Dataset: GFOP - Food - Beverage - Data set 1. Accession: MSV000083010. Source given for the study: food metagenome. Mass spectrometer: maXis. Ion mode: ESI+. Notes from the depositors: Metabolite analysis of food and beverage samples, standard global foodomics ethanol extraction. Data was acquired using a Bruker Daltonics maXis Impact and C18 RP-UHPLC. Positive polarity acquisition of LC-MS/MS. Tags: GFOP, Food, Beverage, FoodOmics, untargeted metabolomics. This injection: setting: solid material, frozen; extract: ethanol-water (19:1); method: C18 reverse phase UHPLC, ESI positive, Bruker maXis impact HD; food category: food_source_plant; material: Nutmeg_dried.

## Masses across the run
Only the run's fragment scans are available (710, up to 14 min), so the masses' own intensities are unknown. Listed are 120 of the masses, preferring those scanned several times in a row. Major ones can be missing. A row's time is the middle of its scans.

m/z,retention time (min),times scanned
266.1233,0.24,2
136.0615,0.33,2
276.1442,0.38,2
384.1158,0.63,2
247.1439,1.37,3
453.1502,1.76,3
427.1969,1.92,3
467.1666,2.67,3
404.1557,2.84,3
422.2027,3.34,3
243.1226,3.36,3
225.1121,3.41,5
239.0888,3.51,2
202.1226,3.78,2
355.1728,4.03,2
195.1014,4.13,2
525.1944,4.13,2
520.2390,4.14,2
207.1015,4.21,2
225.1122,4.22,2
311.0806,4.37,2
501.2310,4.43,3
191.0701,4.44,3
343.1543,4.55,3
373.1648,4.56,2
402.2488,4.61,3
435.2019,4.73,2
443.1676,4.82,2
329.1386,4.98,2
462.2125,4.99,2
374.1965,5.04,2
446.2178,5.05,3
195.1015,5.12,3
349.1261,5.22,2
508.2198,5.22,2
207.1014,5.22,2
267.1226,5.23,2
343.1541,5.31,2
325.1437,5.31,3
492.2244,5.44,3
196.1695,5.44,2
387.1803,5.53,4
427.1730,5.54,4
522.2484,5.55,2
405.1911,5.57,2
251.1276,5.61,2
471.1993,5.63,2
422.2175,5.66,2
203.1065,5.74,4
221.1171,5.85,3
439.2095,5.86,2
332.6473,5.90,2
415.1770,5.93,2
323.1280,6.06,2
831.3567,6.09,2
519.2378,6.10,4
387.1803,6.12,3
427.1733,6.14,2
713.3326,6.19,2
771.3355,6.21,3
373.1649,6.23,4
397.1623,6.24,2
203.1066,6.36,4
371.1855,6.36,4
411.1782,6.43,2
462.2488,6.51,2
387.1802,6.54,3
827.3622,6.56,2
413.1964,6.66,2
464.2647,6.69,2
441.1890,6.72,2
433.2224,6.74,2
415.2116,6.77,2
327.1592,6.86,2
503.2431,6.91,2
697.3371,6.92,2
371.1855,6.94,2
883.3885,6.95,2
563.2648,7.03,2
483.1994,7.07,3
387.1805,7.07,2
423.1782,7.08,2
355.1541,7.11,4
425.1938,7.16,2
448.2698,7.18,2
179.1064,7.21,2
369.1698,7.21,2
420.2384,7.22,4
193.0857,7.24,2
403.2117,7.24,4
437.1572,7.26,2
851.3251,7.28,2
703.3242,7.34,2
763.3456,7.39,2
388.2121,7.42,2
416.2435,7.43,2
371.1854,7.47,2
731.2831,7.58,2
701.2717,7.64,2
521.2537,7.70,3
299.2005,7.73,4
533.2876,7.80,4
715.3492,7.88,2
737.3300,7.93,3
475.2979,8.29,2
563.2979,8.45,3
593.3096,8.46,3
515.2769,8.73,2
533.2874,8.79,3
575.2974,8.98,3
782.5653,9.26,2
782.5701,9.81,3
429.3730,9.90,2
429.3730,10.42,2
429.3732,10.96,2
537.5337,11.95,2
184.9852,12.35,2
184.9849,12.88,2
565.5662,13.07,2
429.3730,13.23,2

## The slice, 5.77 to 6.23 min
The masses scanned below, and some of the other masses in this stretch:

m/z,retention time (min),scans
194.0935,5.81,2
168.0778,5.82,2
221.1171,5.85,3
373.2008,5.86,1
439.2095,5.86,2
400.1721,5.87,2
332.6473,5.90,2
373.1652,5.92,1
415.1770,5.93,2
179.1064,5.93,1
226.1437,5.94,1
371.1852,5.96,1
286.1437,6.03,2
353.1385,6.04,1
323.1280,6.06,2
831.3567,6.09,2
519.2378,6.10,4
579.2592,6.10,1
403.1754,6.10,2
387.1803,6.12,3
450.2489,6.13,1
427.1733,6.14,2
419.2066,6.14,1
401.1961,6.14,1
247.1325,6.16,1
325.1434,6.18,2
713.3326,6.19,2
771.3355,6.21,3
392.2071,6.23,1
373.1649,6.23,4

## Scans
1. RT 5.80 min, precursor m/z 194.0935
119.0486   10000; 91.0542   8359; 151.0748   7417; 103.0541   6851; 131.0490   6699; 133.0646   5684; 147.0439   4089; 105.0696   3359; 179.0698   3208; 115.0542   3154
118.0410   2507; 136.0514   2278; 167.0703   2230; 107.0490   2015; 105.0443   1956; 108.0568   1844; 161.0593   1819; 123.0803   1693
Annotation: Low-mass fragments fit 167.0703 C9H11O3+, 123.0803 C8H11O+, 115.0542 C9H7+, 107.0490 C7H7O+, 105.0696 C8H9+, 105.0443 C6H5N2+, 103.0541 C8H7+, 91.0542 C7H7+. No confident formula. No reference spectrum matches. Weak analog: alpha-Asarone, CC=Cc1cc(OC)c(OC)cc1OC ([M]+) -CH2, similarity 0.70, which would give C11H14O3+.

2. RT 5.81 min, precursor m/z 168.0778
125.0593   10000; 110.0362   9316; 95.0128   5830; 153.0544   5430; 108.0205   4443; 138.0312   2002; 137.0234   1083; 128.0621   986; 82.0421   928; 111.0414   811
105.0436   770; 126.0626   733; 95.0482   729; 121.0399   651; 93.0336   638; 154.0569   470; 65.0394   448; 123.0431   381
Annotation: Low-mass fragments fit 153.0544 C8H9O3+, 95.0128 C5H3O2+, 93.0336 C6H5O+. Ranked ion formulas (unconfirmed): C5H15NO3P+ 0.19. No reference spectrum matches.

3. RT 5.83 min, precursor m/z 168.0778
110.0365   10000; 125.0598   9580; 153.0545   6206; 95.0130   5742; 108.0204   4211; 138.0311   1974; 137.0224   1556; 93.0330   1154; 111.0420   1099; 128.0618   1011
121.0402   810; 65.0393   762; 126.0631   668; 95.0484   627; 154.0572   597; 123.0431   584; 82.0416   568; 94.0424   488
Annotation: Low-mass fragments fit 153.0545 C8H9O3+, 125.0598 C7H9O2+, 95.0130 C5H3O2+. No confident formula. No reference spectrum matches.

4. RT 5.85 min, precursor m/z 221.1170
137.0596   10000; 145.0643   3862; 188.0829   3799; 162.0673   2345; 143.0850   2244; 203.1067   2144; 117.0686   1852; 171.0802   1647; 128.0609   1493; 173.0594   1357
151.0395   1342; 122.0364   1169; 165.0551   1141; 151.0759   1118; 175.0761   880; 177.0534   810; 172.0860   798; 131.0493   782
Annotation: The ion is C13H17O3+. Confidence 1.00.
Annotated peaks:
  122.0364 C7H6O2+•
  128.0609 C10H8+•
  131.0493 C9H7O+ (C4H10O2 lost)
  137.0596 C8H9O2+ (C5H8O lost)
  143.0850 C11H11+ (C2H6O3 lost)
  145.0643 C10H9O+ (C3H8O2 lost)
  151.0395 C8H7O3+ (C5H10 lost)
  151.0759 C9H11O2+ (C4H6O lost)
  162.0673 C10H10O2+•
  165.0551 C9H9O3+ (C4H8 lost)
  171.0802 C12H11O+
  173.0594 C11H9O2+
  175.0761 C11H11O2+ (C2H6O lost)
  188.0829 C12H12O2+•
  203.1067 C13H15O2+ (H2O lost)

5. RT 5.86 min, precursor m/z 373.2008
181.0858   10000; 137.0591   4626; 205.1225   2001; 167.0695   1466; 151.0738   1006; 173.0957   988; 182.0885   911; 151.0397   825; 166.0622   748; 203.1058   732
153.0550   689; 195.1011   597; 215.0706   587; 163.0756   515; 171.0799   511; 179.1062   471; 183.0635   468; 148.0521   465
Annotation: Ion C22H29O5+, likely [M+H]+ of C22H28O5; structure open. Confidence 0.82.
Annotated peaks:
  137.0591 C8H9O2+
  151.0397 C8H7O3+
  153.0550 C8H9O3+
  163.0756 C10H11O2+
  167.0695 C9H11O3+
  171.0799 C12H11O+
  173.0957 C12H13O+
  179.1062 C11H15O2+ (C11H14O3 lost)
  181.0858 C10H13O3+ (C12H16O2 lost)
  195.1011 C11H15O3+ (C11H14O2 lost)
  203.1058 C13H15O2+ (C9H14O3 lost)
  205.1225 C13H17O2+ (C9H12O3 lost)
  215.0706 C13H11O3+ (C9H18O2 lost)

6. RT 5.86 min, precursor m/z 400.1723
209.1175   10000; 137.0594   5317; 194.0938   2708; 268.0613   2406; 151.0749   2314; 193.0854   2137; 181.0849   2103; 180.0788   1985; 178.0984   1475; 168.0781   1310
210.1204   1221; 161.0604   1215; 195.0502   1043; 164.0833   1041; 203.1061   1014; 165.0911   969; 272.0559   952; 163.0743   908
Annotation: Low-mass fragments fit 165.0911 C10H13O2+. No confident formula. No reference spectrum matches.

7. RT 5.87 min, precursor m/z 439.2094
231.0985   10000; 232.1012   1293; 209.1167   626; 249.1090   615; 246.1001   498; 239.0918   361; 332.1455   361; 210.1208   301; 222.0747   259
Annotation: The ion is C24H32NaO6+. Confidence 0.94.
Annotated peaks:
  209.1167 C12H17O3+
  231.0985 C12H16NaO3+
  249.1090 C12H18NaO4+ (C12H14O2 lost)

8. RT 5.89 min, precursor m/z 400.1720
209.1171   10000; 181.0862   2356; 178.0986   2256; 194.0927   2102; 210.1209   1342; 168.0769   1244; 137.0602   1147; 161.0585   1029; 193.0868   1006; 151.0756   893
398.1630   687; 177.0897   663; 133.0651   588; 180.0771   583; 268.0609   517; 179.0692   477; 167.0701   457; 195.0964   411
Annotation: Low-mass fragments fit 151.0756 C9H11O2+, 137.0602 C8H9O2+. Ranked ion formulas (unconfirmed): C17H26N3O8+ 0.17. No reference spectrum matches.

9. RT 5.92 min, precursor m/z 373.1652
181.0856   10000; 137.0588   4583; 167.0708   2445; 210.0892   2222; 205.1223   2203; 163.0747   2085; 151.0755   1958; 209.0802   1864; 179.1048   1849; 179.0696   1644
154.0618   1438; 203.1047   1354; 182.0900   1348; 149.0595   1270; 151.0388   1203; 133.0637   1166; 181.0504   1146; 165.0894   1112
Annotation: Ion C21H25O6+, likely [M+H]+ of C21H24O6; structure open. Confidence 0.82.
Annotated peaks:
  133.0637 C9H9O+
  137.0588 C8H9O2+
  149.0595 C9H9O2+
  151.0388 C8H7O3+
  151.0755 C9H11O2+
  154.0618 C8H10O3+•
  163.0747 C10H11O2+
  167.0708 C9H11O3+
  179.0696 C10H11O3+ (C11H14O3 lost)
  181.0856 C10H13O3+ (C11H12O3 lost)
  205.1223 C13H17O2+ (C8H8O4 lost)
  209.0802 C11H13O4+ (C10H12O2 lost)
  210.0892 C11H14O4+•

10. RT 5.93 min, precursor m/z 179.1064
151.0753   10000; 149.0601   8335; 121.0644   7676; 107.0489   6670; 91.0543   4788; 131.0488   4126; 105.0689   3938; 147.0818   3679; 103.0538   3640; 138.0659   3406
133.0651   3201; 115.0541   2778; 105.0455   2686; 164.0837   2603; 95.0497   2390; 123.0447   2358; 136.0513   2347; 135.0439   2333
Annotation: The ion is C11H15O2+. Confidence 1.00.
Annotated peaks:
  91.0543 C7H7+ (C4H8O2 lost)
  95.0497 C6H7O+ (C5H8O lost)
  103.0538 C8H7+ (C3H8O2 lost)
  105.0689 C8H9+ (C3H6O2 lost)
  107.0489 C7H7O+ (C4H8O lost)
  115.0541 C9H7+
  121.0644 C8H9O+ (C3H6O lost)
  123.0447 C7H7O2+ (C4H8 lost)
  131.0488 C9H7O+
  133.0651 C9H9O+ (C2H6O lost)
  135.0439 C8H7O2+ (C3H8 lost)
  136.0513 C8H8O2+•
  149.0601 C9H9O2+ (C2H6 lost)
  151.0753 C9H11O2+ (C2H4 lost)
  164.0837 C10H12O2+•

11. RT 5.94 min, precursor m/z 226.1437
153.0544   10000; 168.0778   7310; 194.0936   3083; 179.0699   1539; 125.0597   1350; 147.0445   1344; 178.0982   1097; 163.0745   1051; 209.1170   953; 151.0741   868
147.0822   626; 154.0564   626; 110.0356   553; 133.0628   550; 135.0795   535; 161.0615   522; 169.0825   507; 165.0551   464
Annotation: The ion is C12H20NO3+. Confidence 1.00.
Annotated peaks:
  125.0597 C7H9O2+ (C5H11NO lost)
  135.0795 C9H11O+ (C3H9NO2 lost)
  153.0544 C8H9O3+ (C4H11N lost)
  163.0745 C10H11O2+
  168.0778 C9H12O3+•
  178.0982 C11H14O2+•
  194.0936 C11H14O3+•
  209.1170 C12H17O3+ (NH3 lost)

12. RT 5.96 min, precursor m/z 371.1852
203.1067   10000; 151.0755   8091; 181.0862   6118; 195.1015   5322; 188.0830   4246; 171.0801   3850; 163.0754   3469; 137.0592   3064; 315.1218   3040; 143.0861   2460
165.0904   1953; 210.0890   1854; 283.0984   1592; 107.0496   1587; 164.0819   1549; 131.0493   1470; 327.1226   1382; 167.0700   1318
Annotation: Ion C22H27O5+, likely [M+H]+ of C22H26O5; structure open. Confidence 0.88.
Ranked candidates for C22H26O5 [M+H]+:
  CC=Cc1cc2c(cc1OC)OC(c1cc(OC)c(OC)c(OC)c1)C2C (0.12)
  C=CCc1cc(OC)c2c(c1)C(C)C(c1cc(OC)c(OC)c(OC)c1)O2 (in silico) (0.12)
  not listed (0.76)
Annotated peaks:
  107.0496 C7H7O+
  131.0493 C9H7O+
  137.0592 C8H9O2+
  143.0861 C11H11+
  151.0755 C9H11O2+
  163.0754 C10H11O2+
  165.0904 C10H13O2+
  167.0700 C9H11O3+
  171.0801 C12H11O+
  181.0862 C10H13O3+ (C12H14O2 lost)
  188.0830 C12H12O2+•
  195.1015 C11H15O3+ (C11H12O2 lost)
  203.1067 C13H15O2+ (C9H12O3 lost)
  210.0890 C11H14O4+•
  315.1218 C18H19O5+ (C4H8 lost)
  327.1226 C19H19O5+ (C3H8 lost)

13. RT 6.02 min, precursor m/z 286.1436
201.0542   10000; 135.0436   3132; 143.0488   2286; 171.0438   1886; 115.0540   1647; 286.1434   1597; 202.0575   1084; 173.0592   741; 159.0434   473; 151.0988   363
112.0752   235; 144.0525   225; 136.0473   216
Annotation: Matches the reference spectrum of Piperine. Formula C17H19NO3, ion [M+H]+, structure O=C(C=CC=Cc1ccc2c(c1)OCO2)N1CCCCC1.
Annotated peaks:
  112.0752 C6H10NO+ (*C(=O)N1CCCCC1)
  115.0540 C9H7+ (C8H13NO3 lost)
  135.0436 C8H7O2+ (C9H13NO lost)
  143.0488 C10H7O+ (C7H13NO2 lost)
  159.0434 C10H7O2+ (C7H13NO lost)
  171.0438 C11H7O2+ (C6H13NO lost)
  173.0592 C11H9O2+ (*C=CC=Cc1ccc2c(c1)OCO2)
  201.0542 C12H9O3+ (*C(=O)C=CC=Cc1ccc2c(c1)OCO2)
  286.1434 C17H20NO3+ (precursor)

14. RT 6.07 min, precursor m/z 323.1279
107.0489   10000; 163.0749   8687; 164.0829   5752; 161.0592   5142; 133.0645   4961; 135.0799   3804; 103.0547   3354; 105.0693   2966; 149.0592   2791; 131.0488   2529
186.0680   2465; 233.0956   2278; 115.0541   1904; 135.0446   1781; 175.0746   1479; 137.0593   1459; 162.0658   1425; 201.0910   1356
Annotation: Level 3: related to the [M+H-H2O]+ ion of 4-[(1S,2S)-1-hydroxy-2-[2-methoxy-4-[(E)-prop-1-enyl]phenoxy]propyl]-2-methoxyphenol, CC=Cc1ccc(OC(C)C(O)c2ccc(O)c(OC)c2)c(OC)c1, with -H4 (-4.0313 Da). That gives C20H19O4+. Treat the relationship as a lead only.
Annotated peaks:
  103.0547 C8H7+
  105.0693 C8H9+
  107.0489 C7H7O+
  115.0541 C9H7+
  131.0488 C9H7O+ (C11H12O3 lost)
  133.0645 C9H9O+ (C11H10O3 lost)
  135.0799 C9H11O+ (C11H8O3 lost)
  137.0593 C8H9O2+ (C12H10O2 lost)
  149.0592 C9H9O2+ (C11H10O2 lost)
  161.0592 C10H9O2+ (C10H10O2 lost)
  163.0749 C10H11O2+ (C10H8O2 lost)
  164.0829 C10H12O2+•
  175.0746 C11H11O2+ (C9H8O2 lost)

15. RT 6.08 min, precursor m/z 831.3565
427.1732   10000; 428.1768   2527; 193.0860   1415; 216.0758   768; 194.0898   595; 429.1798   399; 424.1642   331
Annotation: Ion C44H56NaO14+, likely [2M+Na]+ of C22H28O7; structure open. This ion alone may not settle the call. Confidence 0.89.
Annotated peaks:
  193.0860 C11H13O3+

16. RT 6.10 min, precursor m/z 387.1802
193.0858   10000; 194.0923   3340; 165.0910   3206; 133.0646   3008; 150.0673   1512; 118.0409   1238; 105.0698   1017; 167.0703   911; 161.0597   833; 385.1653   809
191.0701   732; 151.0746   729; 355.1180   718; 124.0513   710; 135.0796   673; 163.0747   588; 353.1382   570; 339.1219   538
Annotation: Elutes with scan 15, and the two masses fit one molecule, C22H28O7, as [2M+Na]+ there and [M+H-H2O]+ here. The ion is then C22H27O6+.
Annotated peaks:
  105.0698 C8H9+
  118.0409 C8H6O+•
  133.0646 C9H9O+
  135.0796 C9H11O+
  150.0673 C9H10O2+•
  151.0746 C9H11O2+
  161.0597 C10H9O2+
  163.0747 C10H11O2+
  165.0910 C10H13O2+
  167.0703 C9H11O3+
  191.0701 C11H11O3+ (C11H16O3 lost)
  193.0858 C11H13O3+ (C11H14O3 lost)
  339.1219 C20H19O5+
  353.1382 C21H21O5+

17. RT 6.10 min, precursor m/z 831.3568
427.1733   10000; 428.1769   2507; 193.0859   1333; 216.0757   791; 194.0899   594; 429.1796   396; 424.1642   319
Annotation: Ion C44H56NaO14+, likely [2M+Na]+ of C22H28O7; structure open. This ion alone may not settle the call. Confidence 0.90.
Annotated peaks:
  193.0859 C11H13O3+

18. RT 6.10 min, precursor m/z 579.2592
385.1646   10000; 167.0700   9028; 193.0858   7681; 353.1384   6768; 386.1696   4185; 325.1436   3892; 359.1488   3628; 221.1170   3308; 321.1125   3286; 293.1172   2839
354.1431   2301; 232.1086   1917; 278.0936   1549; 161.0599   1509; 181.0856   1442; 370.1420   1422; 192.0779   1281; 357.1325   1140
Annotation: Tentative composition C33H39O9+. Confidence 0.53.
Annotated peaks:
  161.0599 C10H9O2+
  167.0700 C9H11O3+
  181.0856 C10H13O3+
  192.0779 C11H12O3+•
  193.0858 C11H13O3+
  221.1170 C13H17O3+
  232.1086 C14H16O3+•
  278.0936 C18H14O3+•
  293.1172 C19H17O3+
  321.1125 C20H17O4+
  325.1436 C20H21O4+
  353.1384 C21H21O5+
  357.1325 C20H21O6+
  359.1488 C20H23O6+
  370.1420 C21H22O6+•
  385.1646 C22H25O6+ (C11H14O3 lost)

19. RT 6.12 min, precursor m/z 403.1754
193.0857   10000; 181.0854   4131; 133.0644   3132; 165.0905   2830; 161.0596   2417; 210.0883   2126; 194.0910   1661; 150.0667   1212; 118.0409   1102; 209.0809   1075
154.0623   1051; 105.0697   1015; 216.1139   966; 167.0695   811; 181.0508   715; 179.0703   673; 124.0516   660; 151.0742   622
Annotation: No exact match. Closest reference: 2-(4-Allyl-2,6-dimethoxyphenoxy)-1-(3,4,5-trimethoxyphenyl)-1-propanol, C=CCc1cc(OC)c(OC(C)C(O)c2cc(OC)c(OC)c(OC)c2)c(OC)c1 ([M+H-H2O]+ 401.1959), shifted by +1.9793 (+O -CH2). That gives C22H27O7+. The scaffold is a hypothesis.
Annotated peaks:
  105.0697 C8H9+
  118.0409 C8H6O+•
  133.0644 C9H9O+
  150.0667 C9H10O2+•
  161.0596 C10H9O2+
  165.0905 C10H13O2+
  167.0695 C9H11O3+
  179.0703 C10H11O3+
  193.0857 C11H13O3+
  209.0809 C11H13O4+ (C11H14O3 lost)
  210.0883 C11H14O4+•

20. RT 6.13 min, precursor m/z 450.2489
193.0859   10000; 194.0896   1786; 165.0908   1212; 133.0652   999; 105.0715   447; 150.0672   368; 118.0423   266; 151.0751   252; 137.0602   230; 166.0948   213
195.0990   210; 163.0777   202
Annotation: Ion C24H36NO7+, likely [M+NH4]+ of C24H32O7; structure open. Confidence 0.98.
Ranked candidates for C24H32O7 [M+NH4]+:
  C=CCc1cc(OC)c(OC(C)C(OC)c2cc(OC)c(OC)c(OC)c2)c(OC)c1 (in silico) (0.12)
  C=CCc1cc(OC)c(OC(C)C(OCC)c2cc(OC)c(O)c(OC)c2)c(OC)c1 (in silico) (0.03)
  not listed (0.85)
Annotated peaks:
  133.0652 C9H9O+
  165.0908 C10H13O2+
  193.0859 C11H13O3+

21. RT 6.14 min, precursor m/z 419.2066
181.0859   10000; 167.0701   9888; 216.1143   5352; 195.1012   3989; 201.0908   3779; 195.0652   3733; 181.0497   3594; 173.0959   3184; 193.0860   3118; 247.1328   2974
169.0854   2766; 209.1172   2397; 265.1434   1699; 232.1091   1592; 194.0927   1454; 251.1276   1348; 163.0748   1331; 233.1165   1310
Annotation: Ion C23H31O7+, likely [M+H]+ of C23H30O7; structure open. Confidence 0.98.
Ranked candidates for C23H30O7 [M+H]+:
  COc1cc(C2OC(c3cc(OC)c(OC)c(OC)c3)C(C)C2C)cc(OC)c1O (0.43)
  COc1cc(C2OC(c3cc(OC)c(OC)c(OC)c3)C(C)C2C)cc(O)c1OC (0.13)
  not listed (0.44)
Annotated peaks:
  163.0748 C10H11O2+
  167.0701 C9H11O3+
  169.0854 C9H13O3+
  173.0959 C12H13O+
  181.0497 C9H9O4+
  181.0859 C10H13O3+
  193.0860 C11H13O3+
  194.0927 C11H14O3+•
  195.0652 C10H11O4+
  195.1012 C11H15O3+
  201.0908 C13H13O2+
  209.1172 C12H17O3+
  216.1143 C14H16O2+•
  232.1091 C14H16O3+•
  233.1165 C14H17O3+ (C9H14O4 lost)
  247.1328 C15H19O3+ (C8H12O4 lost)
  251.1276 C14H19O4+ (C9H12O3 lost)
  265.1434 C15H21O4+ (C8H10O3 lost)

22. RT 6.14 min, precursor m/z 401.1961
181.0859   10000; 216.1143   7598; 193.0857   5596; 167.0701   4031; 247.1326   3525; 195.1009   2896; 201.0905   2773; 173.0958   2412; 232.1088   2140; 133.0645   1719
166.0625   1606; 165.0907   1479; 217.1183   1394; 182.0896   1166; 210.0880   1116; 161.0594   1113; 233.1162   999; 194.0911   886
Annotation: Appears at about the same time as scan 21, and the two masses fit one molecule, C23H30O7, as [M+H]+ there and [M+H-H2O]+ here. That would make the ion C23H29O6+.
Annotated peaks:
  133.0645 C9H9O+
  166.0625 C9H10O3+•
  167.0701 C9H11O3+
  173.0958 C12H13O+
  181.0859 C10H13O3+
  195.1009 C11H15O3+
  201.0905 C13H13O2+
  216.1143 C14H16O2+•
  232.1088 C14H16O3+•
  233.1162 C14H17O3+ (C9H12O3 lost)
  247.1326 C15H19O3+ (C8H10O3 lost)

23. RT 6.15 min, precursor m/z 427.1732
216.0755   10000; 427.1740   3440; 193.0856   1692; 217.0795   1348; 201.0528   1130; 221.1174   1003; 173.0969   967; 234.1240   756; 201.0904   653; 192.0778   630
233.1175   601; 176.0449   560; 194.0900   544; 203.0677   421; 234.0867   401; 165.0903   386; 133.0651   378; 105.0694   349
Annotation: Comes out with scan 15, and together they fit one molecule, C22H28O7, as [2M+Na]+ there and [M+Na]+ here. That would make the ion C22H28NaO7+.
Annotated peaks:
  173.0969 C12H13O+
  193.0856 C11H13O3+
  201.0528 C10H10NaO3+
  201.0904 C13H13O2+
  203.0677 C10H12NaO3+
  216.0755 C11H13NaO3+•
  221.1174 C13H17O3+
  233.1175 C14H17O3+ (C8H11NaO4 lost)
  427.1740 C22H28NaO7+ (precursor)

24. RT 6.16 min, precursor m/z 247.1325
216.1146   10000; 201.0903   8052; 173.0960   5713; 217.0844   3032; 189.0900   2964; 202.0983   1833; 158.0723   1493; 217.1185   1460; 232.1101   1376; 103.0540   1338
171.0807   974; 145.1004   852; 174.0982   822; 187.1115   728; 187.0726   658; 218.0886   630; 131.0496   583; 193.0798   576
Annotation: The ion is C15H19O3+. Confidence 1.00. Class: Naphthalenes.
Annotated peaks:
  103.0540 C8H7+ (C7H12O3 lost)
  131.0496 C9H7O+ (C6H12O2 lost)
  145.1004 C11H13+ (C4H6O3 lost)
  158.0723 C11H10O+•
  171.0807 C12H11O+ (C3H8O2 lost)
  173.0960 C12H13O+ (C3H6O2 lost)
  187.1115 C13H15O+ (C2H4O2 lost)
  189.0900 C12H13O2+ (C3H6O lost)
  201.0903 C13H13O2+ (C2H6O lost)
  202.0983 C13H14O2+•
  216.1146 C14H16O2+•
  232.1101 C14H16O3+•

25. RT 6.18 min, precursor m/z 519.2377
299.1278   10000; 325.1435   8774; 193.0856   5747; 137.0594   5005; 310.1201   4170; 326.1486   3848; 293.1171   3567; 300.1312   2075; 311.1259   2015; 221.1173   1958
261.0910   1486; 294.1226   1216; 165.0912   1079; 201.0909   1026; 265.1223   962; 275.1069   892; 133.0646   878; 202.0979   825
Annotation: Tentative composition C31H35O7+. Confidence 0.69.
Annotated peaks:
  133.0646 C9H9O+
  137.0594 C8H9O2+
  165.0912 C10H13O2+
  193.0856 C11H13O3+
  201.0909 C13H13O2+
  221.1173 C13H17O3+
  261.0910 C18H13O2+
  265.1223 C18H17O2+
  275.1069 C19H15O2+
  293.1171 C19H17O3+
  299.1278 C18H19O4+
  310.1201 C19H18O4+•
  325.1435 C20H21O4+ (C11H14O3 lost)

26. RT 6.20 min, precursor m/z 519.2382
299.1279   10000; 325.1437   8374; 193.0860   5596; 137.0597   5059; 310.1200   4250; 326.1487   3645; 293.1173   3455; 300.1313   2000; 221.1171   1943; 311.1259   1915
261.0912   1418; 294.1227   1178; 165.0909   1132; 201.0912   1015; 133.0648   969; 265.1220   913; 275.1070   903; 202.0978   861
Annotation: Tentative composition C31H35O7+. Confidence 0.69.
Annotated peaks:
  133.0648 C9H9O+
  137.0597 C8H9O2+
  165.0909 C10H13O2+
  193.0860 C11H13O3+
  201.0912 C13H13O2+
  221.1171 C13H17O3+
  261.0912 C18H13O2+
  265.1220 C18H17O2+
  275.1070 C19H15O2+
  293.1173 C19H17O3+
  299.1279 C18H19O4+
  310.1200 C19H18O4+•
  325.1437 C20H21O4+ (C11H14O3 lost)

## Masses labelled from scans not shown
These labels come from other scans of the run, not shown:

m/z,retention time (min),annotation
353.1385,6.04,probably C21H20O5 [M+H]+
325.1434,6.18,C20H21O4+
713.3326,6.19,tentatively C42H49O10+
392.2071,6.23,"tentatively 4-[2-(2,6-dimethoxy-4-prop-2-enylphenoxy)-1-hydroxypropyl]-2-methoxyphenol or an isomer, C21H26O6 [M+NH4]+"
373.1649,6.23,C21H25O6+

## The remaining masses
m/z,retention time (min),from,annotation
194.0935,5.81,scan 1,no label
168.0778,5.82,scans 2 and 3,no label
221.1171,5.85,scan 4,C13H17O3+
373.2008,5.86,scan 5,probably C22H28O5 [M+H]+
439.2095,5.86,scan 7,C24H32NaO6+
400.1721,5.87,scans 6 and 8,no label
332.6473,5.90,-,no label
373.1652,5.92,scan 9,probably C21H24O6 [M+H]+
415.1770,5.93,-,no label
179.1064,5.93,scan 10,C11H15O2+
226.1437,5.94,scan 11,C12H20NO3+
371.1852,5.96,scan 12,probably C22H26O5 [M+H]+
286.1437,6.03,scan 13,"putatively Piperine, C17H19NO3 [M+H]+"
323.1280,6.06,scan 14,C20H19O4+
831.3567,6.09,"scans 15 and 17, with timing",probably [2M+Na]+ of the molecule that gives 427.1733 (C22H28O7)
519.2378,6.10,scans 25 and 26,tentatively C31H35O7+
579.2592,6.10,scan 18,tentatively C33H39O9+
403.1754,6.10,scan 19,C22H27O7+
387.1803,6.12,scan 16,C22H27O6+
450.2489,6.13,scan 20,probably C24H32O7 [M+NH4]+
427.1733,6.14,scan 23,probably C22H28O7 [M+Na]+
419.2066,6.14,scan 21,probably C23H30O7 [M+H]+
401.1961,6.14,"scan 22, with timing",probably [M+H-H2O]+ of the molecule that gives 419.2066 (C23H30O7)
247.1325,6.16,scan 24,C15H19O3+
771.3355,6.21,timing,probably [2M+Na]+ of the molecule that gives 392.2071 (C21H26O6)

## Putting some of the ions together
- At 6.14 min, 2 masses probably come from one molecule, C22H28O7: 427.1733 [M+Na]+ and 831.3567 [2M+Na]+.
- At 6.14 min, 2 masses probably come from one molecule, C23H30O7: 419.2066 [M+H]+ and 401.1961 [M+H-H2O]+.
- At 6.23 min, 2 masses probably come from one molecule, tentatively 4-[2-(2,6-dimethoxy-4-prop-2-enylphenoxy)-1-hydroxypropyl]-2-methoxyphenol or an isomer (C21H26O6): 392.2071 [M+NH4]+ and 771.3355 [2M+Na]+.